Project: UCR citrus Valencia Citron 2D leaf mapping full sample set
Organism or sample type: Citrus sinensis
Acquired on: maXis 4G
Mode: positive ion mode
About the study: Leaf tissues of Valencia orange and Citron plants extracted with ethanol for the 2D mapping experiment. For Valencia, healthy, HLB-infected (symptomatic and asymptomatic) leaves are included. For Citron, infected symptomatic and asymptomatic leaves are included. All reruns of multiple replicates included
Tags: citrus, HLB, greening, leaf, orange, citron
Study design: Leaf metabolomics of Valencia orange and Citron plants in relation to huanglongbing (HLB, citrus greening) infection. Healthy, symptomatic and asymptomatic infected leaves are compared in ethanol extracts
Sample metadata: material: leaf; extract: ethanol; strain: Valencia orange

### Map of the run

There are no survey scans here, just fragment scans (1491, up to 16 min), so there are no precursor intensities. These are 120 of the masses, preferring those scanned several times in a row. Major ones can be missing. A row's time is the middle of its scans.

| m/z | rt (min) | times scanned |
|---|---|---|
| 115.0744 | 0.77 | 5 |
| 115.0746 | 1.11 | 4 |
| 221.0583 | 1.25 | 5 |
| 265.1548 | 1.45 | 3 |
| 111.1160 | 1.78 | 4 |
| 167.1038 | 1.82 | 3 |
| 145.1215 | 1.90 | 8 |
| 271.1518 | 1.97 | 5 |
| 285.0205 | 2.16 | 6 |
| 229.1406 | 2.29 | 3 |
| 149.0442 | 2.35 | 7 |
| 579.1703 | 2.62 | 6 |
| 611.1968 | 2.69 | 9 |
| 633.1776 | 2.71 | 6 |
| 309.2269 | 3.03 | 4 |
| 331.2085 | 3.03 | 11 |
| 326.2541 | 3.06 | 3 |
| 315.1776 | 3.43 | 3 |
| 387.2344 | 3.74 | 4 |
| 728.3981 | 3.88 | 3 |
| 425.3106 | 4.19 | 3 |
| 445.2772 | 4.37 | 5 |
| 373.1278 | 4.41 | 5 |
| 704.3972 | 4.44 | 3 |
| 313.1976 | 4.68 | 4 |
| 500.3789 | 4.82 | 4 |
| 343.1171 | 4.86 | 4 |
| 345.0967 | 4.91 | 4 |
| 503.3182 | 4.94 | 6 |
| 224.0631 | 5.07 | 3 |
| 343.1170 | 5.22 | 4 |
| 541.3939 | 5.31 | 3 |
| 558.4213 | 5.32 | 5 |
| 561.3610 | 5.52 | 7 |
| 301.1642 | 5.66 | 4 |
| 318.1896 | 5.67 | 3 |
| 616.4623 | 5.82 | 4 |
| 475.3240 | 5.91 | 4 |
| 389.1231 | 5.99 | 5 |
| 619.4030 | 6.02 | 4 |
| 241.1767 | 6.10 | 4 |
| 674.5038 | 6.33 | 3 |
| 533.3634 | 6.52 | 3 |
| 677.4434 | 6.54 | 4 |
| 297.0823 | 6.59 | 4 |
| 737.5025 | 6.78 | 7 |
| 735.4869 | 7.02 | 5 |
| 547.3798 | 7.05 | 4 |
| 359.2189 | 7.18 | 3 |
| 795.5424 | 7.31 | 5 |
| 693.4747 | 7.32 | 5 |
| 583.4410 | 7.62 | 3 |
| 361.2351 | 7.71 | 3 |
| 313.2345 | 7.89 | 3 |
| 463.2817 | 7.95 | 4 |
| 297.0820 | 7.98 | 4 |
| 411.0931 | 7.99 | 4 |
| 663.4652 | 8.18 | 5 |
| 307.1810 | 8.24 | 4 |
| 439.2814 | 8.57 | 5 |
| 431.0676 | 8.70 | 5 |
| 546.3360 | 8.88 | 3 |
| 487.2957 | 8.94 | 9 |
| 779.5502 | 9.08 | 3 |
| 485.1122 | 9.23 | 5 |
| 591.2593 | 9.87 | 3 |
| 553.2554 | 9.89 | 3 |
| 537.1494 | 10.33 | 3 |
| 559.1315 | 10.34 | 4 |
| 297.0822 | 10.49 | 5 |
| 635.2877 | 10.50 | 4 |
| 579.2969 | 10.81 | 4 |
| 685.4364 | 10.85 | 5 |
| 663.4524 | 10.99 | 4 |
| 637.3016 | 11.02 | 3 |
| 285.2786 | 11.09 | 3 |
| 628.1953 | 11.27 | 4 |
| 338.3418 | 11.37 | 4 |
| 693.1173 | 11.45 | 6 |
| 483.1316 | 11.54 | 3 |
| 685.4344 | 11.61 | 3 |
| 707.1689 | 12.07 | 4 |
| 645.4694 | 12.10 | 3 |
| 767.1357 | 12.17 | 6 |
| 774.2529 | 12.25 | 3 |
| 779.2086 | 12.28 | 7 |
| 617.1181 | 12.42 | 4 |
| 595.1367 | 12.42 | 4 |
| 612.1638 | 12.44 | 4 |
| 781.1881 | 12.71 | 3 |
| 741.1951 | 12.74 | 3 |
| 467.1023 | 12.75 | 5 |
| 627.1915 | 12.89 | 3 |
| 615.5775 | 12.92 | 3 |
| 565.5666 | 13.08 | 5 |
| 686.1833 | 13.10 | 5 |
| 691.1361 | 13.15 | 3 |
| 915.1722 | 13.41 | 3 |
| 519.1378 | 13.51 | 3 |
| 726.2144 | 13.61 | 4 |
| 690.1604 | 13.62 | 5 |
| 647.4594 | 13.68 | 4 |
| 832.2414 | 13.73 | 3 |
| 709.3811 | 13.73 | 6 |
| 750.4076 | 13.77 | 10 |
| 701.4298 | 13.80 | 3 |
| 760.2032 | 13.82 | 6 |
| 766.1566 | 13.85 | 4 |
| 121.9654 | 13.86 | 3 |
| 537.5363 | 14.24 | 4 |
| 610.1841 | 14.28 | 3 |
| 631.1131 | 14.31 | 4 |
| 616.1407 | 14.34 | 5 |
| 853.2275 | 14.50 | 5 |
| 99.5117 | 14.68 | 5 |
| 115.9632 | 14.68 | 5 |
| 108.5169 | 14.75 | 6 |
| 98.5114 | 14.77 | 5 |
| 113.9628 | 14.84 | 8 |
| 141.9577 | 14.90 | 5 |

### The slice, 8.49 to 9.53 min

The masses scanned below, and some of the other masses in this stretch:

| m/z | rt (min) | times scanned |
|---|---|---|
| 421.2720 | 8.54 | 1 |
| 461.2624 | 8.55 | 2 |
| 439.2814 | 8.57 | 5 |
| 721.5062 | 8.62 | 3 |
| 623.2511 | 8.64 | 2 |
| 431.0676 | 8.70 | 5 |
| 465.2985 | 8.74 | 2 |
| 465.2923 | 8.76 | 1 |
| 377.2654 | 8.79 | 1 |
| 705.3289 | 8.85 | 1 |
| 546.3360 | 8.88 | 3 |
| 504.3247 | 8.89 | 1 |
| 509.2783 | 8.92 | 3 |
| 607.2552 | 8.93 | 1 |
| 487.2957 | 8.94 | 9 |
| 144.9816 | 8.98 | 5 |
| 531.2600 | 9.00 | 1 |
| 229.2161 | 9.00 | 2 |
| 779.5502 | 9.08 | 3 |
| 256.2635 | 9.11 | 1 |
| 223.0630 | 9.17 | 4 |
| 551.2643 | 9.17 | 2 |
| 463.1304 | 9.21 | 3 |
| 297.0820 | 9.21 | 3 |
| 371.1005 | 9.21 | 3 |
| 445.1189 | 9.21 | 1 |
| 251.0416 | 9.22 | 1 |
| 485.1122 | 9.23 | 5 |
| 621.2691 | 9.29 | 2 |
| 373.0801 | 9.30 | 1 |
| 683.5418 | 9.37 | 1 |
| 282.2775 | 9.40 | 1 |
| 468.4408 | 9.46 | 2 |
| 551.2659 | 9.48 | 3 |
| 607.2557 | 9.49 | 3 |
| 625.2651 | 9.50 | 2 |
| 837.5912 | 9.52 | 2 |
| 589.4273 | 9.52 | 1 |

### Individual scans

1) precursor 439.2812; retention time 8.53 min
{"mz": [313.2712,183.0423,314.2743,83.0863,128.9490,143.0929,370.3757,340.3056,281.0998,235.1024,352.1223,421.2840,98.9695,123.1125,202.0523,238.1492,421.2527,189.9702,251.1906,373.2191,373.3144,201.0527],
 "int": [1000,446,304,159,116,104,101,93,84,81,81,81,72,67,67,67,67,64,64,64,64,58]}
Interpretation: C21H44O7P+; most likely C21H43O7P as [M+H]+. No structure assigned. (p = 0.75).
Assigned peaks: 83.0863 C6H11+; 313.2712 C19H37O3+
Candidates for C21H43O7P [M+H]+, with the chance of each: CCCCCCCCCCCCCCCC(=O)OCC(O)COP(=O)(O)OCC (0.38); CCCCCCCCCCCCCCCC(=O)OCC(O)COP(=O)(OC)OC (0.20); other (0.42)

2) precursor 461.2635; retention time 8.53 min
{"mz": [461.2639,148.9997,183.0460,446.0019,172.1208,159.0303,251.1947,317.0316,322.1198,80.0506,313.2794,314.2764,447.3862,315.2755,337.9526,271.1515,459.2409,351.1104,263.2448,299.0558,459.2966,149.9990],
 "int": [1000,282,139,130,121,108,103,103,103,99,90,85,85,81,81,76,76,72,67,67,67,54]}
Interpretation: Appears at about the same time as scan 1, and the two masses fit one molecule, C21H43O7P, as [M+H]+ there and [M+Na]+ here. The ion is then C21H43NaO7P+.

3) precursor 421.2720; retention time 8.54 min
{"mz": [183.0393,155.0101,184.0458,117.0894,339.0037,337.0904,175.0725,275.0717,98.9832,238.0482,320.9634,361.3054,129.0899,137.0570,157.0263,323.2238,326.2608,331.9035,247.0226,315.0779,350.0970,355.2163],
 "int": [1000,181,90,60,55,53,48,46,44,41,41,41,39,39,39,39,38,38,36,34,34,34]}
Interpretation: Elutes with scan 1, and together they fit one molecule, C21H43O7P, as [M+H]+ there and [M+H-H2O]+ here. So this ion is probably C21H42O6P+.

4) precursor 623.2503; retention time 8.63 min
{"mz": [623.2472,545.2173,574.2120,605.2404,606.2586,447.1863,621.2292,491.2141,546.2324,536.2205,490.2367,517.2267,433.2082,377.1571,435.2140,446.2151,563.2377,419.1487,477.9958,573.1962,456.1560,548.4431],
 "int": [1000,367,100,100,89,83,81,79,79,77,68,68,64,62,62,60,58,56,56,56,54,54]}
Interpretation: C35H35N4O7+; most likely C35H34N4O7 as [M+H]+. No structure assigned. (p = 0.88). Likely class: Tetrapyrroles and derivatives. This scan alone may not settle the call.
Assigned peaks: 490.2367 C33H32NO3+; 491.2141 C28H31N2O6+; 545.2173 C33H29N4O4+; 605.2404 C35H33N4O6+; 623.2472 C35H35N4O7+ precursor
Candidates for C35H34N4O7 [M+H]+, with the chance of each: CCC1=C(C)c2cc3nc(cc4[nH]c(c5c6[nH]c(cc1n2)c(C)c6C(=O)OC5=O)C(CCC(=O)OC)C4C)C(C)=C3C=CC(=O)O (0.05); C=CC1=C(C)C2=NC1=CC1=NC(=CC3=NC4=C(C5=NC(=C2)C(C)C5CCC(=O)O)C(O)(C(=O)OC)OC(=O)C4=C3C)C(CC)=C1C (in silico) (0.04); CCC1=C(C)c2cc3[nH]c(cc4nc(c5c6[nH]c(cc1n2)c(C)c6C(=O)C5(O)C(=O)OC)C(C=CC(=O)O)=C4C)c(C)c3C(C)O (in silico) (0.03); other (0.88)

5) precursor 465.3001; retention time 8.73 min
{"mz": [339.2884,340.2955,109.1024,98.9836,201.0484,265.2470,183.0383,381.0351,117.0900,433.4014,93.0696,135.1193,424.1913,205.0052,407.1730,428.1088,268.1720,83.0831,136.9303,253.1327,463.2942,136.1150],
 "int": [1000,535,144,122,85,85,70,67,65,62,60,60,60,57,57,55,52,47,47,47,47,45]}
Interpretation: Tentative composition C23H46O7P+. This scan alone may not settle the call. (p = 0.85).
Assigned peaks: 93.0696 C7H9+; 98.9836 H4O4P+; 117.0900 C6H13O2+; 339.2884 C21H39O3+
Candidates for C23H45O7P [M+H]+, with the chance of each: CCCCCCCCC=CCCCCCCCC(=O)OCC(O)COP(=O)(O)OCC (0.25); CCCCCCCCC=CCCCCCCCC(=O)OCC(O)COP(=O)(OC)OC (0.06); other (0.69)

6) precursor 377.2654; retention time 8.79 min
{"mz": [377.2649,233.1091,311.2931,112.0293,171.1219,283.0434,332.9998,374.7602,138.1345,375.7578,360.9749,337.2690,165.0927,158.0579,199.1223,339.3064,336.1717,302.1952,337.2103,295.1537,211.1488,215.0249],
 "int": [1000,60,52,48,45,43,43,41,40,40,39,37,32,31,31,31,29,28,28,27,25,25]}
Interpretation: The ion is C21H38NaO4+. This ion alone may not settle the call.

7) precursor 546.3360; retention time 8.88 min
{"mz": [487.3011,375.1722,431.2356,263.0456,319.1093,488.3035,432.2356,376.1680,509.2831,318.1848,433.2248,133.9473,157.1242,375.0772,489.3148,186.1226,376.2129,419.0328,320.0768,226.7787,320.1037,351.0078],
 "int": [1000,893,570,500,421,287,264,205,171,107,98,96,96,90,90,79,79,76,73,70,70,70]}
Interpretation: Formula candidates: C30H48N3O4S+ 0.09. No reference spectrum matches.

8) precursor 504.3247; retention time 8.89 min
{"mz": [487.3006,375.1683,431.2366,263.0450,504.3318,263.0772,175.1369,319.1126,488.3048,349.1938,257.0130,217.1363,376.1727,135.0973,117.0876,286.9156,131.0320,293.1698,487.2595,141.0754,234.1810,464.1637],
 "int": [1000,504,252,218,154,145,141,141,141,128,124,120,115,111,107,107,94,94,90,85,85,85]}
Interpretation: Tentative composition C29H47NO4P+. This ion alone may not settle the call.

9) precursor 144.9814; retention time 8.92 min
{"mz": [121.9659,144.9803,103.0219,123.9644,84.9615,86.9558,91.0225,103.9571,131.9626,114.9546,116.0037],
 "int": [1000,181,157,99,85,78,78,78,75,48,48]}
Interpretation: Likely inorganic or metal-containing ion. (p = 0.80)

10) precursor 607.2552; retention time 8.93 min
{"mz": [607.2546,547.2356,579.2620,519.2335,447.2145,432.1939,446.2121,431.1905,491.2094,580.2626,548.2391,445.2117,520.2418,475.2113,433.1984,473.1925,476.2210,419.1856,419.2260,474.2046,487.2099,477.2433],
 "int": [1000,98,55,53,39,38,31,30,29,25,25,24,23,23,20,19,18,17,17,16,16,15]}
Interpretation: Tentative composition C35H35N4O6+. (p = 0.59).
Assigned peaks: 431.1905 C21H27N4O6+; 446.2121 C31H28NO2+; 475.2113 C30H27N4O2+; 476.2210 C32H30NO3+; 477.2433 C33H33O3+; 491.2094 C30H27N4O3+; 547.2356 C33H31N4O4+; 579.2620 C34H35N4O5+; 607.2546 C35H35N4O6+ precursor

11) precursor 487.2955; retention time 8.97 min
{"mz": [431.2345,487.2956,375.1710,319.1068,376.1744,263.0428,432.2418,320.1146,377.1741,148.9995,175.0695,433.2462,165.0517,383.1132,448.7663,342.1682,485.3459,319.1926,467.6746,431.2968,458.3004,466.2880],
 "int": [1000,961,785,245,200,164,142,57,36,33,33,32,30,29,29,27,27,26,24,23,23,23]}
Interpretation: [M+H]+ of C29H43O4P; best candidate, uncertain: CC(C)(C)c1cc2c(c(C(C)(C)C)c1)OP(=O)(O)Oc1c(cc(C(C)(C)C)cc1C(C)(C)C)C2. (p = 0.55). Likely class: Organic phosphoric acids and derivatives.
Assigned peaks: 319.1068 C17H20O4P+; 375.1710 C21H28O4P+; 431.2345 C25H36O4P+; 487.2956 C29H44O4P+ precursor
Candidates for C29H43O4P [M+H]+, with the chance of each: CC(C)(C)c1cc2c(c(C(C)(C)C)c1)OP(=O)(O)Oc1c(cc(C(C)(C)C)cc1C(C)(C)C)C2 (0.55); COP1(=O)Oc2c(cc(C(C)(C)C)cc2C(C)(C)C)-c2cc(C(C)(C)C)cc(C(C)(C)C)c2O1 (0.03); CC(C)(C)c1cc(C(C)(C)C)c2cc1Cc1cc(c(C(C)(C)C)cc1C(C)(C)C)OP(=O)(O)O2 (0.03); other (0.39)

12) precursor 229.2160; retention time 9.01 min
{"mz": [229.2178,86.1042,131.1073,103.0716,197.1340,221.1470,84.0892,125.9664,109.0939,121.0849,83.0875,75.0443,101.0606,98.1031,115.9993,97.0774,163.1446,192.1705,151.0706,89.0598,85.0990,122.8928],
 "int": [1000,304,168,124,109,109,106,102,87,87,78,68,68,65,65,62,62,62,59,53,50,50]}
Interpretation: No confident formula. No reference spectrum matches.

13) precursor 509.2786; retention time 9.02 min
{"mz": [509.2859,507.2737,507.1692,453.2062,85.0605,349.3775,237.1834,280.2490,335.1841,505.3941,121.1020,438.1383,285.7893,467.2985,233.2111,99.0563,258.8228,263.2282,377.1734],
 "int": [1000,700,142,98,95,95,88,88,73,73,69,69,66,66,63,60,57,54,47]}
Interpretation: Appears at about the same time as scan 11, and together they fit one molecule, C29H43O4P, as [M+H]+ there and [M+Na]+ here. From this scan alone: No confident formula. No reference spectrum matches.

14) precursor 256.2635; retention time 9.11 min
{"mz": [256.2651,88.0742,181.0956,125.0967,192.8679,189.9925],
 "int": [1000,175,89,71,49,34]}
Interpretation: C16H34NO+; most likely C16H33NO as [M+H]+. No structure assigned. (p = 0.85).
Assigned peaks: 88.0742 C4H10NO+; 125.0967 C8H13O+; 256.2651 C16H34NO+ precursor
Candidates for C16H33NO [M+H]+, with the chance of each: Palmitamide, CCCCCCCCCCCCCCCC(N)=O (0.11); other (0.89)

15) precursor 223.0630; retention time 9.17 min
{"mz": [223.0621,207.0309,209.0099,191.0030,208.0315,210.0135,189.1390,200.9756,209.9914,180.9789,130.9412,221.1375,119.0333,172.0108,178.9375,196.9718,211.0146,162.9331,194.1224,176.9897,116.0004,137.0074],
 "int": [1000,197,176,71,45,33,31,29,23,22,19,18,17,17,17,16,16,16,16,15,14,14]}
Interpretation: Likely siloxane background ion. This scan alone may not settle the call. (p = 0.93)

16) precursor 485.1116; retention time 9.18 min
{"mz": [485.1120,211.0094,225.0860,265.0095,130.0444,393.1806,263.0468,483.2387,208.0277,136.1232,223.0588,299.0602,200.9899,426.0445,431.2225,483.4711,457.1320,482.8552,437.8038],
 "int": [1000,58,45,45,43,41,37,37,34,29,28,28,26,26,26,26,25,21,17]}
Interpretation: The ion is C23H21F3N2NaO3S+. This ion alone may not settle the call. (p = 0.90)

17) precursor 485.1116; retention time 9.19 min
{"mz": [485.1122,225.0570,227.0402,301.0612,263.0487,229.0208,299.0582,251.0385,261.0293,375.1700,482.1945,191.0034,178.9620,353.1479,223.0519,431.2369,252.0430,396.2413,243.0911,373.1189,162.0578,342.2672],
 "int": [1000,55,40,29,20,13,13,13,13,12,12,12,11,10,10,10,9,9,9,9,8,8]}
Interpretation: Tentative composition C23H21F3N2NaO3S+. This ion alone may not settle the call. (p = 0.68).
Assigned peaks: 162.0578 C6H12NO2S+; 225.0570 C11H13O3S+; 485.1122 C23H21F3N2NaO3S+ precursor

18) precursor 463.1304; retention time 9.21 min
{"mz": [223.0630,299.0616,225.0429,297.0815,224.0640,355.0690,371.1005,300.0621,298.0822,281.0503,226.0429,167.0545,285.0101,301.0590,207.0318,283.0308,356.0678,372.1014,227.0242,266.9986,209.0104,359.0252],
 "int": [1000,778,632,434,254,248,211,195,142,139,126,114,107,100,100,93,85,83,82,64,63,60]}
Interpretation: No confident formula. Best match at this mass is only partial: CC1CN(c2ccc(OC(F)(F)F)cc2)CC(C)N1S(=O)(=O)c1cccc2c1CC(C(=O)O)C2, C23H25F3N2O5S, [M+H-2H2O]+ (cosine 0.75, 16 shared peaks).

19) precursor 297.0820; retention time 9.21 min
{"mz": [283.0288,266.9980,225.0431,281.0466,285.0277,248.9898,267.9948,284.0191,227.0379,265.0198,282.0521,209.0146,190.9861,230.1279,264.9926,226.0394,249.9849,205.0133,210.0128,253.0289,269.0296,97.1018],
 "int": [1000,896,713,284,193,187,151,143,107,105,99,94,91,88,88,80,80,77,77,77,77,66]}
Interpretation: Likely siloxane background ion. This scan alone may not settle the call. (p = 0.93)

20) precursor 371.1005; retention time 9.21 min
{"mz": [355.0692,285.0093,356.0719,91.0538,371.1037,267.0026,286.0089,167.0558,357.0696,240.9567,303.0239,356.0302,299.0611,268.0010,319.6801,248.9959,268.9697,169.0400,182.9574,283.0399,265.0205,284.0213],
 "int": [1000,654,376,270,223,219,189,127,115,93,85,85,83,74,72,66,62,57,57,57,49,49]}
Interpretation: Likely siloxane background ion. (p = 0.95)

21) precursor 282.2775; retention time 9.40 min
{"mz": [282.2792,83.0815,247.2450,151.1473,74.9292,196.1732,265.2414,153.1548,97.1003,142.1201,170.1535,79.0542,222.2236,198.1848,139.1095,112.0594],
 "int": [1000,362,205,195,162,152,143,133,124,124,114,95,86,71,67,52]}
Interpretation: The ion is C18H36NO+. This scan alone may not settle the call.

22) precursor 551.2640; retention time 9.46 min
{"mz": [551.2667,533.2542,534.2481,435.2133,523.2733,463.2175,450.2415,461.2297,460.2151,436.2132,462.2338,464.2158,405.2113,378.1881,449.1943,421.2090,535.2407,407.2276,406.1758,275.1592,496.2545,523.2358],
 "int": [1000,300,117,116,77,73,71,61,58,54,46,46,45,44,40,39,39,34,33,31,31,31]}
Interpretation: Tentative composition C33H35N4O4+. (p = 0.57).
Assigned peaks: 421.2090 C25H29N2O4+; 449.1943 C28H25N4O2+; 450.2415 C31H32NO2+; 462.2338 C27H32N3O4+; 496.2545 C31H34N3O3+; 523.2358 C31H31N4O4+; 523.2733 C32H35N4O3+; 533.2542 C33H33N4O3+; 551.2667 C33H35N4O4+ precursor

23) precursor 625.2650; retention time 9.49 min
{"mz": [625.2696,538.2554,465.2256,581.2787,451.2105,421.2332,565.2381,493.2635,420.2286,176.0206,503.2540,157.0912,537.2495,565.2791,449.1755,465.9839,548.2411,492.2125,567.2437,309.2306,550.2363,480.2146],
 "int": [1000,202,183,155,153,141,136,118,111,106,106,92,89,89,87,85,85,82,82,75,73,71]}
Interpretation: Tentative composition C35H37N4O7+. (p = 0.55).
Assigned peaks: 309.2306 C21H29N2+; 449.1755 C30H25O4+; 537.2495 C32H33N4O4+; 550.2363 C33H32N3O5+; 565.2381 C33H33N4O5+; 567.2437 C34H35N2O6+; 581.2787 C34H37N4O5+; 625.2696 C35H37N4O7+ precursor

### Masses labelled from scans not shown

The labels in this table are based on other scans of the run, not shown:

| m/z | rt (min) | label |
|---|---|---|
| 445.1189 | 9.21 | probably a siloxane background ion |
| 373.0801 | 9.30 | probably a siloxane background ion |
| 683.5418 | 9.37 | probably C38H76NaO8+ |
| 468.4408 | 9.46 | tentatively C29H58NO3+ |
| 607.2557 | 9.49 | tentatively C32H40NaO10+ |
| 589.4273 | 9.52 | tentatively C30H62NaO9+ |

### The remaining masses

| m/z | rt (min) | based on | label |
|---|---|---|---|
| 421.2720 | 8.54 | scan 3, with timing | probably [M+H-H2O]+ of the molecule that gives 439.2814 (C21H43O7P) |
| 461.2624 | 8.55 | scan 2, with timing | probably [M+Na]+ of the molecule that gives 439.2814 (C21H43O7P) |
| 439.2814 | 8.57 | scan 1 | probably C21H43O7P [M+H]+ |
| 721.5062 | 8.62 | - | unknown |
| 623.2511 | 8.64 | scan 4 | probably C35H34N4O7 [M+H]+ |
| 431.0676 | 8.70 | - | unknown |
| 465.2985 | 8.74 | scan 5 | tentatively C23H46O7P+ |
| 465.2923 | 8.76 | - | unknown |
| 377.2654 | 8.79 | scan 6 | probably C21H38NaO4+ |
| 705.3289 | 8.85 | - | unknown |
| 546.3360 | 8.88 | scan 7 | unknown |
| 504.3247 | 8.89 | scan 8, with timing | probably [M+NH4]+ of the molecule that gives 487.2957 (C29H43O4P), usually a lab contaminant |
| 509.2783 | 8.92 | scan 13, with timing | probably [M+Na]+ of the molecule that gives 487.2957 (C29H43O4P), usually a lab contaminant |
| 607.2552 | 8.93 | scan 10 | tentatively C35H35N4O6+ |
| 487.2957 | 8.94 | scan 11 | tentatively CC(C)(C)c1cc2c(c(C(C)(C)C)c1)OP(=O)(O)Oc1c(cc(C(C)(C)C)cc1C(C)(C)C)C2, C29H43O4P [M+H]+, usually a lab contaminant |
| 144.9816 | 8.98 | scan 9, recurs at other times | probably an inorganic or metal-containing ion (perhaps background, or a peak's tail) |
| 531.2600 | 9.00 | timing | probably [M+2Na-H]+ of the molecule that gives 487.2957 (C29H43O4P), usually a lab contaminant |
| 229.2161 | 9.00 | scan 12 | unknown |
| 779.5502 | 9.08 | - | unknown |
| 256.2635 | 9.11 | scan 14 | probably C16H33NO [M+H]+ |
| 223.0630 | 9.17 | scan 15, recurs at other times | probably a siloxane background ion (perhaps background, or a peak's tail) |
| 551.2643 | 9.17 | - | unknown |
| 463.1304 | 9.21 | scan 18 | unknown |
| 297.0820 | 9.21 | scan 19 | probably a siloxane background ion |
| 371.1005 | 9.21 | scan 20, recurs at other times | probably a siloxane background ion (perhaps background, or a peak's tail) |
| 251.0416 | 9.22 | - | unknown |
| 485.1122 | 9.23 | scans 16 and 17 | probably C23H21F3N2NaO3S+ |
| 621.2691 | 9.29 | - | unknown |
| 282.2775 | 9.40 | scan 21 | probably C18H36NO+ |
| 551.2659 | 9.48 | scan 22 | tentatively C33H35N4O4+ |
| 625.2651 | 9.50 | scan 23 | tentatively C35H37N4O7+ |
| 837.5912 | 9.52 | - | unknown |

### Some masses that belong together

- At 8.57 min, 3 masses probably come from one molecule, C21H43O7P: 439.2814 [M+H]+, 461.2624 [M+Na]+ and 421.2720 [M+H-H2O]+.
- At 8.94 min, 4 masses probably come from one molecule, tentatively CC(C)(C)c1cc2c(c(C(C)(C)C)c1)OP(=O)(O)Oc1c(cc(C(C)(C)C)cc1C(C)(C)C)C2 (C29H43O4P), usually a lab contaminant: 487.2957 [M+H]+, 509.2783 [M+Na]+, 504.3247 [M+NH4]+ and 531.2600 [M+2Na-H]+.